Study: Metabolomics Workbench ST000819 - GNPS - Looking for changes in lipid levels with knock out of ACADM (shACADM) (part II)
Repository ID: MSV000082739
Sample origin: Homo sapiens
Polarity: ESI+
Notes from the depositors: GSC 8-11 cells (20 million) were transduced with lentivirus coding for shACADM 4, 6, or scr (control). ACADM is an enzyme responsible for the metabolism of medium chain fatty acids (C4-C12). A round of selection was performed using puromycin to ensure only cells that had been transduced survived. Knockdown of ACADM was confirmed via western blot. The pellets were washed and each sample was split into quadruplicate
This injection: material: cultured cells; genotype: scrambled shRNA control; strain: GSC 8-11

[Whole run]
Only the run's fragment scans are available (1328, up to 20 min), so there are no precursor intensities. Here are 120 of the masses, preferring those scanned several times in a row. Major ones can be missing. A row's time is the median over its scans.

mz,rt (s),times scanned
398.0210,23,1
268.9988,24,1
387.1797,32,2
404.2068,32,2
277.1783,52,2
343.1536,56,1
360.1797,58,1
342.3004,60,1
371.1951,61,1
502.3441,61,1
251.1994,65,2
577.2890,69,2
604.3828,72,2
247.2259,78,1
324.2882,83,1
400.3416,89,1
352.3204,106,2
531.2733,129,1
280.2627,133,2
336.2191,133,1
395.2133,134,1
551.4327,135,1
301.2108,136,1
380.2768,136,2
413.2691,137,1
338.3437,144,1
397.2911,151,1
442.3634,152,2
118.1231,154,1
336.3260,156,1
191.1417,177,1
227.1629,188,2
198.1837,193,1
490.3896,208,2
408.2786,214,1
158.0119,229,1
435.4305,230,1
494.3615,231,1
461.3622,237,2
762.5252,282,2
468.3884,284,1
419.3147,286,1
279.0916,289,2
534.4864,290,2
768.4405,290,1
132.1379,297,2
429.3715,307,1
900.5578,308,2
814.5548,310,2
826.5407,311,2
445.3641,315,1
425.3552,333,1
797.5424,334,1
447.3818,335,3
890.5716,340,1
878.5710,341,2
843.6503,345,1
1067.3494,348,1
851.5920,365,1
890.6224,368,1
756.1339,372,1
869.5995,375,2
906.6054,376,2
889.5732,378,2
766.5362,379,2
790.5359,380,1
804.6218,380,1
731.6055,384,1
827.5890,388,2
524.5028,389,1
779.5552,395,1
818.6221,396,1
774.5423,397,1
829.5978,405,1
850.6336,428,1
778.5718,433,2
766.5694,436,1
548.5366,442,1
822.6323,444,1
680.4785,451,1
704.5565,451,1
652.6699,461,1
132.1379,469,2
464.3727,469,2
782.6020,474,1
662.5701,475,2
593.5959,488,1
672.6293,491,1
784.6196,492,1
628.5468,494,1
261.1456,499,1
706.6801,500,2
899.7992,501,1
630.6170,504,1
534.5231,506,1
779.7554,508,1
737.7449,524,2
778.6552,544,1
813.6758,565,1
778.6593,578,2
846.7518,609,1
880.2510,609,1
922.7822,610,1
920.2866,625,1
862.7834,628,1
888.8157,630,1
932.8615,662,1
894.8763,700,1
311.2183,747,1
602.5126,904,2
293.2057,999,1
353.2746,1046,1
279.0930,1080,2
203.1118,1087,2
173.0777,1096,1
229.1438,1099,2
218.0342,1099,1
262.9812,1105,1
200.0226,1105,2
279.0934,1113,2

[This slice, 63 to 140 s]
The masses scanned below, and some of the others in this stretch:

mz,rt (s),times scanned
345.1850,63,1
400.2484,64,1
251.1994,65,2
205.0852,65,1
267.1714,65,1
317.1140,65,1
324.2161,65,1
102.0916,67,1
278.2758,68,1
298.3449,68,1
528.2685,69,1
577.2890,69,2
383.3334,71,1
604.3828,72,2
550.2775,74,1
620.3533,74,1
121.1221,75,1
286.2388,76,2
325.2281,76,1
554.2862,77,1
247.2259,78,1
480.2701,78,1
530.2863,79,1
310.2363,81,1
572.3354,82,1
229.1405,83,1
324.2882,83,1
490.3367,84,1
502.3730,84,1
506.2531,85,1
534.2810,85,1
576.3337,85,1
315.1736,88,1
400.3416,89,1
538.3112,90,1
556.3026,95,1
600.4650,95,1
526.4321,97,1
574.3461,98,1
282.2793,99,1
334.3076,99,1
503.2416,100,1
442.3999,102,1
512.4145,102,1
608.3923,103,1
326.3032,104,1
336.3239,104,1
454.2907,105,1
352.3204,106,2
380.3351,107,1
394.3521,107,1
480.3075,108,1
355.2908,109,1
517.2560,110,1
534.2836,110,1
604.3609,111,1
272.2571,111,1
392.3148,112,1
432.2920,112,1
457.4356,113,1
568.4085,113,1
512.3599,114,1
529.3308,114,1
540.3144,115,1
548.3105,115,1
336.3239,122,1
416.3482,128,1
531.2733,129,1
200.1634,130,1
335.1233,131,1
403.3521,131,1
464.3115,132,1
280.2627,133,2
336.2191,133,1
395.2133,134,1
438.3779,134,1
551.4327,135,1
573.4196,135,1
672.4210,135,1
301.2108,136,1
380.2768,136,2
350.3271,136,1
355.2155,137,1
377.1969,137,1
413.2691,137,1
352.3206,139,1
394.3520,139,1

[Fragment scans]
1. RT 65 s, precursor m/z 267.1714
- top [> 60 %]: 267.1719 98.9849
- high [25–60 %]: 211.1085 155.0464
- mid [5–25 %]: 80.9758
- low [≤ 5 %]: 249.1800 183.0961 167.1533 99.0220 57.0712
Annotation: Tributyl phosphate, CCCCOP(=O)(OCCCC)OCCCC; C12H27O4P, [M+H]+. No standard was run. Likely class: Organic phosphoric acids and derivatives.
Candidates for C12H27O4P [M+H]+, with the chance of each:
  Tributyl phosphate, CCCCOP(=O)(OCCCC)OCCCC 0.92
  other 0.08
Fragment ions:
  267.1719 C12H28O4P+ precursor
  211.1085 C8H20O4P+ (piece *OP(=O)(OCCCC)OCCCC)
  155.0464 C4H12O4P+
  98.9849 H4O4P+

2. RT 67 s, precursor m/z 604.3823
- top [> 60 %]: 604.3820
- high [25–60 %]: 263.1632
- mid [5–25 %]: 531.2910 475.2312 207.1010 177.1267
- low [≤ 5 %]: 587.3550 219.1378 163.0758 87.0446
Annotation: [M+NH4]+ of C34H50O8, probably Cc1cc(CCC(=O)OCCOCCOCCOC(=O)CCc2cc(C)c(O)c(C(C)(C)C)c2)cc(C(C)(C)C)c1O. Likely class: Benzene and substituted derivatives.
Candidates for C34H50O8 [M+NH4]+, with the chance of each:
  Cc1cc(CCC(=O)OCCOCCOCCOC(=O)CCc2cc(C)c(O)c(C(C)(C)C)c2)cc(C(C)(C)C)c1O 0.81
  Cc1cc(O)c(C(C)(C)C)cc1CCC(=O)OCCOCCOCCOC(=O)CCc1cc(C(C)(C)C)c(O)cc1C 0.05
  other 0.14
Fragment ions:
  604.3820 C34H54NO8+ precursor
  587.3550 C34H51O8+ (NH3 lost)
  531.2910 C30H43O8+ (C4H11N lost)
  475.2312 C26H35O8+
  263.1632 C16H23O3+ (piece *CCOC(=O)CCc1cc(C)c(O)c(C(C)(C)C)c1)
  219.1378 C14H19O2+ (piece *C(=O)CCc1cc(C)c(O)c(C(C)(C)C)c1)
  207.1010 C12H15O3+
  177.1267 C12H17O+ (piece *Cc1cc(C)c(O)c(C(C)(C)C)c1)
  163.0758 C10H11O2+
  87.0446 C4H7O2+

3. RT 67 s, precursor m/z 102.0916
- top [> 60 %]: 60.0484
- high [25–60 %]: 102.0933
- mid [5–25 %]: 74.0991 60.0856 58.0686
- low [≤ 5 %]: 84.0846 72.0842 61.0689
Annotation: Ion formula probably C5H12NO+.

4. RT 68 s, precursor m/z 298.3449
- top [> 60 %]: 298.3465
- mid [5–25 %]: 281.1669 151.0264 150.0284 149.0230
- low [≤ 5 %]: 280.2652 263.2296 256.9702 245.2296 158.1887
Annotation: Formula: undetermined. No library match.

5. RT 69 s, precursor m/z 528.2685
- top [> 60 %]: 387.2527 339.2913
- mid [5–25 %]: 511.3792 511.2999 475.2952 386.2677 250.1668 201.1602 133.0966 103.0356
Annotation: Neutral losses: C2H8NO4P to 387.2527. By mass alone: 133.0966 C5H13N2O2+. Formula: undetermined. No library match.

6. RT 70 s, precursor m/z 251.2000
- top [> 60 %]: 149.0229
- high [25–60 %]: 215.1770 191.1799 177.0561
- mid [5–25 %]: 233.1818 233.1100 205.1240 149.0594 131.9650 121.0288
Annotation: Ion formula probably C16H27O2+.

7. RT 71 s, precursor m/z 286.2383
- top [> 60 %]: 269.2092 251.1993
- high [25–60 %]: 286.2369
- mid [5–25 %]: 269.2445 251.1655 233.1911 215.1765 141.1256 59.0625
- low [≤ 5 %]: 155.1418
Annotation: Ion formula probably C16H32NO3+. This ion alone may not settle the call.
Fragment ions:
  286.2369 C16H32NO3+ precursor
  269.2092 C16H29O3+ (NH3 lost)
  251.1993 C16H27O2+ (H2O + NH3 lost)
  233.1911 C16H25O+ (2 H2O + NH3 lost)
  155.1418 C10H19O+

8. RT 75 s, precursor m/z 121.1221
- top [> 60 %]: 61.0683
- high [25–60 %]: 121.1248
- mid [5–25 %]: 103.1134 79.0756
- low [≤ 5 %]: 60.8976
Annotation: Ion formula probably C6H17O2+. Some main peaks are unassigned, so the spectrum may be mixed.

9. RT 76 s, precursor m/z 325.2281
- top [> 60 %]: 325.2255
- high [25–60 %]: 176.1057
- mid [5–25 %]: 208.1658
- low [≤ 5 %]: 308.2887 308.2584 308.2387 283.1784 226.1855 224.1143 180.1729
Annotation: Tentative formulas, best first: C21H29N2O+ 0.12. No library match.

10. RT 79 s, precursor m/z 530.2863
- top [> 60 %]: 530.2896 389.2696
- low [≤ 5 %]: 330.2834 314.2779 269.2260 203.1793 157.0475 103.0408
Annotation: Ion formula C26H45NO8P+; adduct and structure open. Likely class: Glycerophospholipids.
Fragment ions:
  530.2896 C26H45NO8P+ precursor
  389.2696 C24H37O4+
  269.2260 C20H29+
  203.1793 C15H23+

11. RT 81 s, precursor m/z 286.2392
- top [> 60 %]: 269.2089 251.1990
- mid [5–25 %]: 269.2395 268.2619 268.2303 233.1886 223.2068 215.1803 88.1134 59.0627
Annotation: Tentative formulas, best first: C16H32NO3+ 0.87. If right, neutral C16H31NO3, [M+H]+. Assuming C16H32NO3+: fragment formulas: 269.2089 C16H29O3+, 251.1990 C16H27O2+, 233.1886 C16H25O+, 223.2068 C15H27O+, 215.1803 C16H23+. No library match.

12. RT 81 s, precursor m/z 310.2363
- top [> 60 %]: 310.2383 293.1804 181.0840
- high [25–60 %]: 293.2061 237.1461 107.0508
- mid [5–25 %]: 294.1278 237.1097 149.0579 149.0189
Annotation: Ion formula probably C18H32NO3+. The call may need more than this one scan. Some main peaks are unassigned, so the spectrum may be mixed.

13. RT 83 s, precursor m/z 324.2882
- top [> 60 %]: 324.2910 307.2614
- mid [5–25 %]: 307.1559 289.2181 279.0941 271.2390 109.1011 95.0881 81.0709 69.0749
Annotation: Ion formula C20H38NO2+; adduct and structure open.
Fragment ions:
  324.2910 C20H38NO2+ precursor
  307.2614 C20H35O2+ (NH3 lost)
  109.1011 C8H13+
  81.0709 C6H9+

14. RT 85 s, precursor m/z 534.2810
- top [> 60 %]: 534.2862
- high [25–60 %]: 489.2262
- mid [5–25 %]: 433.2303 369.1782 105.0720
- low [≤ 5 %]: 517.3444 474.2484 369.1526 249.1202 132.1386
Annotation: Neutral losses: C2H7N to 489.2262. By mass alone: 132.1386 C7H18NO+. Formula: undetermined. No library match.

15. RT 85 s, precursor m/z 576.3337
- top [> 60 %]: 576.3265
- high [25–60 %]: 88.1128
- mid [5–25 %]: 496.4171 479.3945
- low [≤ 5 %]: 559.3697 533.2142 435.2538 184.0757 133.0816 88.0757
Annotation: By mass alone: 88.1128 C5H14N+, 88.0757 C4H10NO+. Formula: undetermined. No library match.

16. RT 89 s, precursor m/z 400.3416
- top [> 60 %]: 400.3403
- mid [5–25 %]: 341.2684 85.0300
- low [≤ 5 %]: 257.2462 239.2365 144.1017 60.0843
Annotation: Ion formula C23H46NO4+; adduct and structure open. Likely class: Fatty Acyls.
Fragment ions:
  400.3403 C23H46NO4+ precursor
  341.2684 C20H37O4+ (C3H9N lost)
  257.2462 C16H33O2+
  239.2365 C16H31O+
  144.1017 C7H14NO2+

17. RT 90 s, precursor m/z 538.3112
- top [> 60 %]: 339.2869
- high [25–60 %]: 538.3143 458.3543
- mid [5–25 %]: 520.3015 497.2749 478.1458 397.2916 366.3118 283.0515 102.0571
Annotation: [M+H]+ of C25H48NO9P; a weak lead is CCCCCCCCC=CCCCCCCCC(=O)OCC(O)COP(=O)(O)OCC(N)C(=O)OC or something close to it. Likely class: Glycerophospholipids.
Candidates for C25H48NO9P [M+H]+, with the chance of each:
  CCCCCCCCC=CCCCCCCCC(=O)OCC(O)COP(=O)(O)OCC(N)C(=O)OC 0.40
  CCCCCCCCC=CCCCCCCCC(=O)OCC(O)COP(=O)(O)OC(C)C(N)C(=O)O 0.26
  other 0.34
Fragment ions:
  538.3143 C25H49NO9P+ precursor
  520.3015 C25H47NO8P+ (H2O lost)
  397.2916 C23H41O5+
  366.3118 C19H45NO3P+
  339.2869 C21H39O3+

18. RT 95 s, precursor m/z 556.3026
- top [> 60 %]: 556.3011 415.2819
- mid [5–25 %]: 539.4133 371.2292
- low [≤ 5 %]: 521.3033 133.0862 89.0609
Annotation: Ion formula probably C28H47NO8P+.

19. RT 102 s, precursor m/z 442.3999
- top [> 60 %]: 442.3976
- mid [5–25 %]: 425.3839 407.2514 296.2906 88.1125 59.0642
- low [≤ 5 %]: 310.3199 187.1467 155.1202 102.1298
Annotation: By mass alone: 88.1125 C5H14N+. Formula: undetermined. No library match.

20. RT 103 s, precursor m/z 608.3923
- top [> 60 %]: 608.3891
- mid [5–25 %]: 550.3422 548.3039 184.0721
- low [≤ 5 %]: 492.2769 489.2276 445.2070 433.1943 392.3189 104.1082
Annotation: Tentatively the lipid PC 22:1;O (C30H58NO9P, [M+H]+).
Fragment ions:
  608.3891 C30H59NO9P+ precursor
  184.0721 C5H15NO4P+
  104.1082 C5H14NO+

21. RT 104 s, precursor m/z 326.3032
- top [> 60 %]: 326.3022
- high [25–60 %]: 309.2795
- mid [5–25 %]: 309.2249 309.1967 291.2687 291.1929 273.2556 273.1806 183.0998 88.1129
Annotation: Ion formula C20H40NO2+; adduct and structure open.
Fragment ions:
  326.3022 C20H40NO2+ precursor
  309.2795 C20H37O2+ (NH3 lost)
  291.2687 C20H35O+ (H2O + NH3 lost)
  273.2556 C20H33+ (2 H2O + NH3 lost)
  88.1129 C5H14N+

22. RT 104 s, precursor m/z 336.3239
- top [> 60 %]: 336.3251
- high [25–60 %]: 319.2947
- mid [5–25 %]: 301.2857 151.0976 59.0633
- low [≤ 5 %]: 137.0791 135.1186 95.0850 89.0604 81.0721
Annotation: Ion formula C22H42NO+; adduct and structure open. A better scan would help confirm this.

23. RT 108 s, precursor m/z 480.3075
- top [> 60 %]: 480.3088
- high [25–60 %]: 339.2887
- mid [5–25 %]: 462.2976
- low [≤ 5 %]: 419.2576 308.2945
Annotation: LPE 18:1, C23H46NO7P, [M+H]+; lysophosphatidylethanolamine by its class-specific fragments.
Fragment ions:
  480.3088 C23H47NO7P+ precursor
  462.2976 C23H45NO6P+ (H2O lost)
  419.2576 C21H40O6P+ (C2H7NO lost)
  339.2887 C21H39O3+
  308.2945 C20H38NO+

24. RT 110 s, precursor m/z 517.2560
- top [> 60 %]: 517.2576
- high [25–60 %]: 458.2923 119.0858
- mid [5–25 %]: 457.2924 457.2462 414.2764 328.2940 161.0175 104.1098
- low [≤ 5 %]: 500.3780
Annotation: By mass alone: 119.0858 C9H11+. Formula: undetermined. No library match.

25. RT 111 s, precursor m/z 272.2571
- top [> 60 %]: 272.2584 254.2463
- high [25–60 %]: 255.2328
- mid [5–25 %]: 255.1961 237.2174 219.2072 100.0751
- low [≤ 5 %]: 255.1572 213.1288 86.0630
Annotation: Neutral losses: H2O to 254.2463. Tentative formulas, best first: C16H34NO2+ 0.92. If right, neutral C16H33NO2, [M+H]+. Assuming C16H34NO2+: peaks explained: 255.2328 C16H31O2+, 254.2463 C16H32NO+, 100.0751 C5H10NO+. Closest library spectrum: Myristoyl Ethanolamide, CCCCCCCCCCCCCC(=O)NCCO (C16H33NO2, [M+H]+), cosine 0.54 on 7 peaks; too weak to name it.

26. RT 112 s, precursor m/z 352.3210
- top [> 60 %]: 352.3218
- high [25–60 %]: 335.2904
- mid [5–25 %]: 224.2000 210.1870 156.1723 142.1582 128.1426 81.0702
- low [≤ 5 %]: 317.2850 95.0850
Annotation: Ion formula C22H42NO2+; adduct and structure open.
Fragment ions:
  352.3218 C22H42NO2+ precursor
  317.2850 C22H37O+ (H2O + NH3 lost)
  224.2000 C14H26NO+
  142.1582 C9H20N+
  128.1426 C8H18N+
  95.0850 C7H11+
  81.0702 C6H9+

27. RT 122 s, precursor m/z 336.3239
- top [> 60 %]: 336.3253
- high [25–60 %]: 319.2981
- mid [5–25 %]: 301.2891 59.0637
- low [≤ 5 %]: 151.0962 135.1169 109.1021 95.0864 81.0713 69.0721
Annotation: Ion formula C22H42NO+; adduct and structure open.
Fragment ions:
  336.3253 C22H42NO+ precursor
  319.2981 C22H39O+ (NH3 lost)
  301.2891 C22H37+ (H2O + NH3 lost)
  135.1169 C10H15+
  109.1021 C8H13+
  95.0864 C7H11+

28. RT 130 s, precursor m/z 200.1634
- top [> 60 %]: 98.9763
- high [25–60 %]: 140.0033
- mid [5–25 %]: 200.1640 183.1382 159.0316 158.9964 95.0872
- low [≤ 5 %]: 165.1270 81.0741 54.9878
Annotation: Ion formula probably C11H22NO2+. The call may need more than this one scan. Some main peaks are unassigned, so the spectrum may be mixed.

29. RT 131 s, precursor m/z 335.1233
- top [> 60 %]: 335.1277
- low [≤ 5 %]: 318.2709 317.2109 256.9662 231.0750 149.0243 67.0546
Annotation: Ion formula C19H20NaO4+; adduct and structure open. This ion alone may not settle the call.

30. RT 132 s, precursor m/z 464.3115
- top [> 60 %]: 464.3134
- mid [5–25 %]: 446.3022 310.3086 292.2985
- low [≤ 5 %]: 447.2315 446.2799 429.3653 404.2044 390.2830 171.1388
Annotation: [M+H]+ of LPE O-18:2, C23H46NO6P.
Fragment ions:
  464.3134 C23H47NO6P+ precursor
  446.3022 C23H45NO5P+ (H2O lost)
  310.3086 C20H40NO+
  292.2985 C20H38N+
  171.1388 C10H19O2+

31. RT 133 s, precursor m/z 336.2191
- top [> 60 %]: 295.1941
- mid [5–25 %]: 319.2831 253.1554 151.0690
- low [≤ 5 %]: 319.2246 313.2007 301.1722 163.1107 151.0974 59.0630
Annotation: Tentative formulas, best first: C16H34NO4S+ 0.36. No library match.

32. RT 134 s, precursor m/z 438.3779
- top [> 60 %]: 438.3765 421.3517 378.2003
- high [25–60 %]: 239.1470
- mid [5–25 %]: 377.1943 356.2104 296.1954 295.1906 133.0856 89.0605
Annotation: C23H52NO6+; most likely C23H48O6 as [M+NH4]+. No structure assigned. Likely class: Organooxygen compounds.
Candidates for C23H48O6 [M+NH4]+, with the chance of each:
  2-[2-[2-[2-(2-tridecoxyethoxy)ethoxy]ethoxy]ethoxy]ethanol, CCCCCCCCCCCCCOCCOCCOCCOCCOCCO 0.40
  other 0.60
Fragment ions:
  438.3765 C23H52NO6+ precursor
  421.3517 C23H49O6+ (NH3 lost)
  239.1470 C10H23O6+

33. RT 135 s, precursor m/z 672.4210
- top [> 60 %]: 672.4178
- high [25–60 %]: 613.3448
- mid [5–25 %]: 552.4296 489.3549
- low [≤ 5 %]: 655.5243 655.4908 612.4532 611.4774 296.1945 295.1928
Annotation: Ion formula probably C33H64NNaO9P+.
Fragment ions:
  672.4178 C33H64NNaO9P+ precursor
  613.3448 C30H55NaO9P+ (C3H9N lost)
  552.4296 C32H58NO6+

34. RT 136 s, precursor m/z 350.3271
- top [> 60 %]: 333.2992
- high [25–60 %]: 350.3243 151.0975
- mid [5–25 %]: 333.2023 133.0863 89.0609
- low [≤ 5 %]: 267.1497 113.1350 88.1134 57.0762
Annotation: C19H44NO4+; most likely C19H40O4 as [M+NH4]+. No structure assigned. Likely class: Organooxygen compounds.
Candidates for C19H40O4 [M+NH4]+, with the chance of each:
  2-[2-(2-tridecoxyethoxy)ethoxy]ethanol, CCCCCCCCCCCCCOCCOCCOCCO 0.50
  2-[2-[2-(11-methyldodecoxy)ethoxy]ethoxy]ethanol, CC(C)CCCCCCCCCCOCCOCCOCCO 0.08
  other 0.42
Fragment ions:
  350.3243 C19H44NO4+ precursor
  333.2992 C19H41O4+ (NH3 lost)
  151.0975 C6H15O4+

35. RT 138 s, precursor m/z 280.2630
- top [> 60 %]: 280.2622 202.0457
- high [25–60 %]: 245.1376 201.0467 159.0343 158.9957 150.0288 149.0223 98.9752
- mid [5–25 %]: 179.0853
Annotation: Ion formula probably C18H34NO+. A better scan would help confirm this.

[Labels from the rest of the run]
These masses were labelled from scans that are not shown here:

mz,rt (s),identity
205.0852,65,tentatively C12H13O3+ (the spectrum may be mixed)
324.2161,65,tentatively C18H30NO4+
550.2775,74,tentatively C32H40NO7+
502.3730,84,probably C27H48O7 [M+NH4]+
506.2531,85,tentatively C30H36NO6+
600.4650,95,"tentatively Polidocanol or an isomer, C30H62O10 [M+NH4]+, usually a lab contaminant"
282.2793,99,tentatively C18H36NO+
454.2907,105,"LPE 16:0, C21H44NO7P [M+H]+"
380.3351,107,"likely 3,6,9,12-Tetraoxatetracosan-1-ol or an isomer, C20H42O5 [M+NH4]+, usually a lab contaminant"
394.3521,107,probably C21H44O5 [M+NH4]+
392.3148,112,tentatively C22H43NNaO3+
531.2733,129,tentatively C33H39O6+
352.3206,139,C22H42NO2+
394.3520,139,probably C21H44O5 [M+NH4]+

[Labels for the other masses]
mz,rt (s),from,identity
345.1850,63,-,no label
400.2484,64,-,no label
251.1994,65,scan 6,tentatively C16H27O2+
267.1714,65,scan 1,"Tributyl phosphate, C12H27O4P [M+H]+, usually a lab contaminant"
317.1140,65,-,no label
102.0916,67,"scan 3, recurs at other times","tentatively C5H12NO+ (perhaps background, or a peak's tail)"
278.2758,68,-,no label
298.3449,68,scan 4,no label
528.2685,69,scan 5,no label
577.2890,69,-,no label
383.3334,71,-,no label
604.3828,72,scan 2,"likely Cc1cc(CCC(=O)OCCOCCOCCOC(=O)CCc2cc(C)c(O)c(C(C)(C)C)c2)cc(C(C)(C)C)c1O, C34H50O8 [M+NH4]+, usually a lab contaminant"
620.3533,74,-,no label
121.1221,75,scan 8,tentatively C6H17O2+ (the spectrum may be mixed)
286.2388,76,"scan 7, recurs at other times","tentatively C16H32NO3+ (perhaps background, or a peak's tail)"
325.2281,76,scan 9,no label
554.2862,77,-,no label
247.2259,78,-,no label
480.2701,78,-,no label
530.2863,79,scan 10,C26H45NO8P+
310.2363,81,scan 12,tentatively C18H32NO3+ (the spectrum may be mixed)
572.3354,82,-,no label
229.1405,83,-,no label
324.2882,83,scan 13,C20H38NO2+
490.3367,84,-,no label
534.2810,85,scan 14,no label
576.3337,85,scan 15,no label
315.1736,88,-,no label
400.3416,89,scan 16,C23H46NO4+
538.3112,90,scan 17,"tentatively CCCCCCCCC=CCCCCCCCC(=O)OCC(O)COP(=O)(O)OCC(N)C(=O)OC or an isomer, C25H48NO9P [M+H]+"
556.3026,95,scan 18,tentatively C28H47NO8P+
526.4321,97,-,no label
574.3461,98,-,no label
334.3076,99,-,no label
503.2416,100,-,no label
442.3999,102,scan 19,no label
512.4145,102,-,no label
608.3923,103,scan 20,"tentatively PC 22:1;O, C30H58NO9P [M+H]+"
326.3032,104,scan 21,C20H40NO2+
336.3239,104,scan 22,probably C22H42NO+
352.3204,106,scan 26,C22H42NO2+
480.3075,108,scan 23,"LPE 18:1, C23H46NO7P [M+H]+"
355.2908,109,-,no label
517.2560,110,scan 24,no label
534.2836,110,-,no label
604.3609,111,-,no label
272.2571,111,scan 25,no label
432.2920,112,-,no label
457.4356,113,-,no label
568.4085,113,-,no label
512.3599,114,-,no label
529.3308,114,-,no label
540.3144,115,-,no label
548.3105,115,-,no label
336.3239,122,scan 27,C22H42NO+
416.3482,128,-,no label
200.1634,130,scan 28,tentatively C11H22NO2+ (the spectrum may be mixed)
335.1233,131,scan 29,probably C19H20NaO4+
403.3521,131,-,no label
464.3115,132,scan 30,"LPE O-18:2, C23H46NO6P [M+H]+"
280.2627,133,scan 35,tentatively C18H34NO+
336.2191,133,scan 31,no label
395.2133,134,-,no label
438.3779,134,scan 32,probably C23H48O6 [M+NH4]+
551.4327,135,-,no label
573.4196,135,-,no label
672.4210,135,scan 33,tentatively C33H64NNaO9P+
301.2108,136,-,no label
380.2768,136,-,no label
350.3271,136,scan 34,probably C19H40O4 [M+NH4]+
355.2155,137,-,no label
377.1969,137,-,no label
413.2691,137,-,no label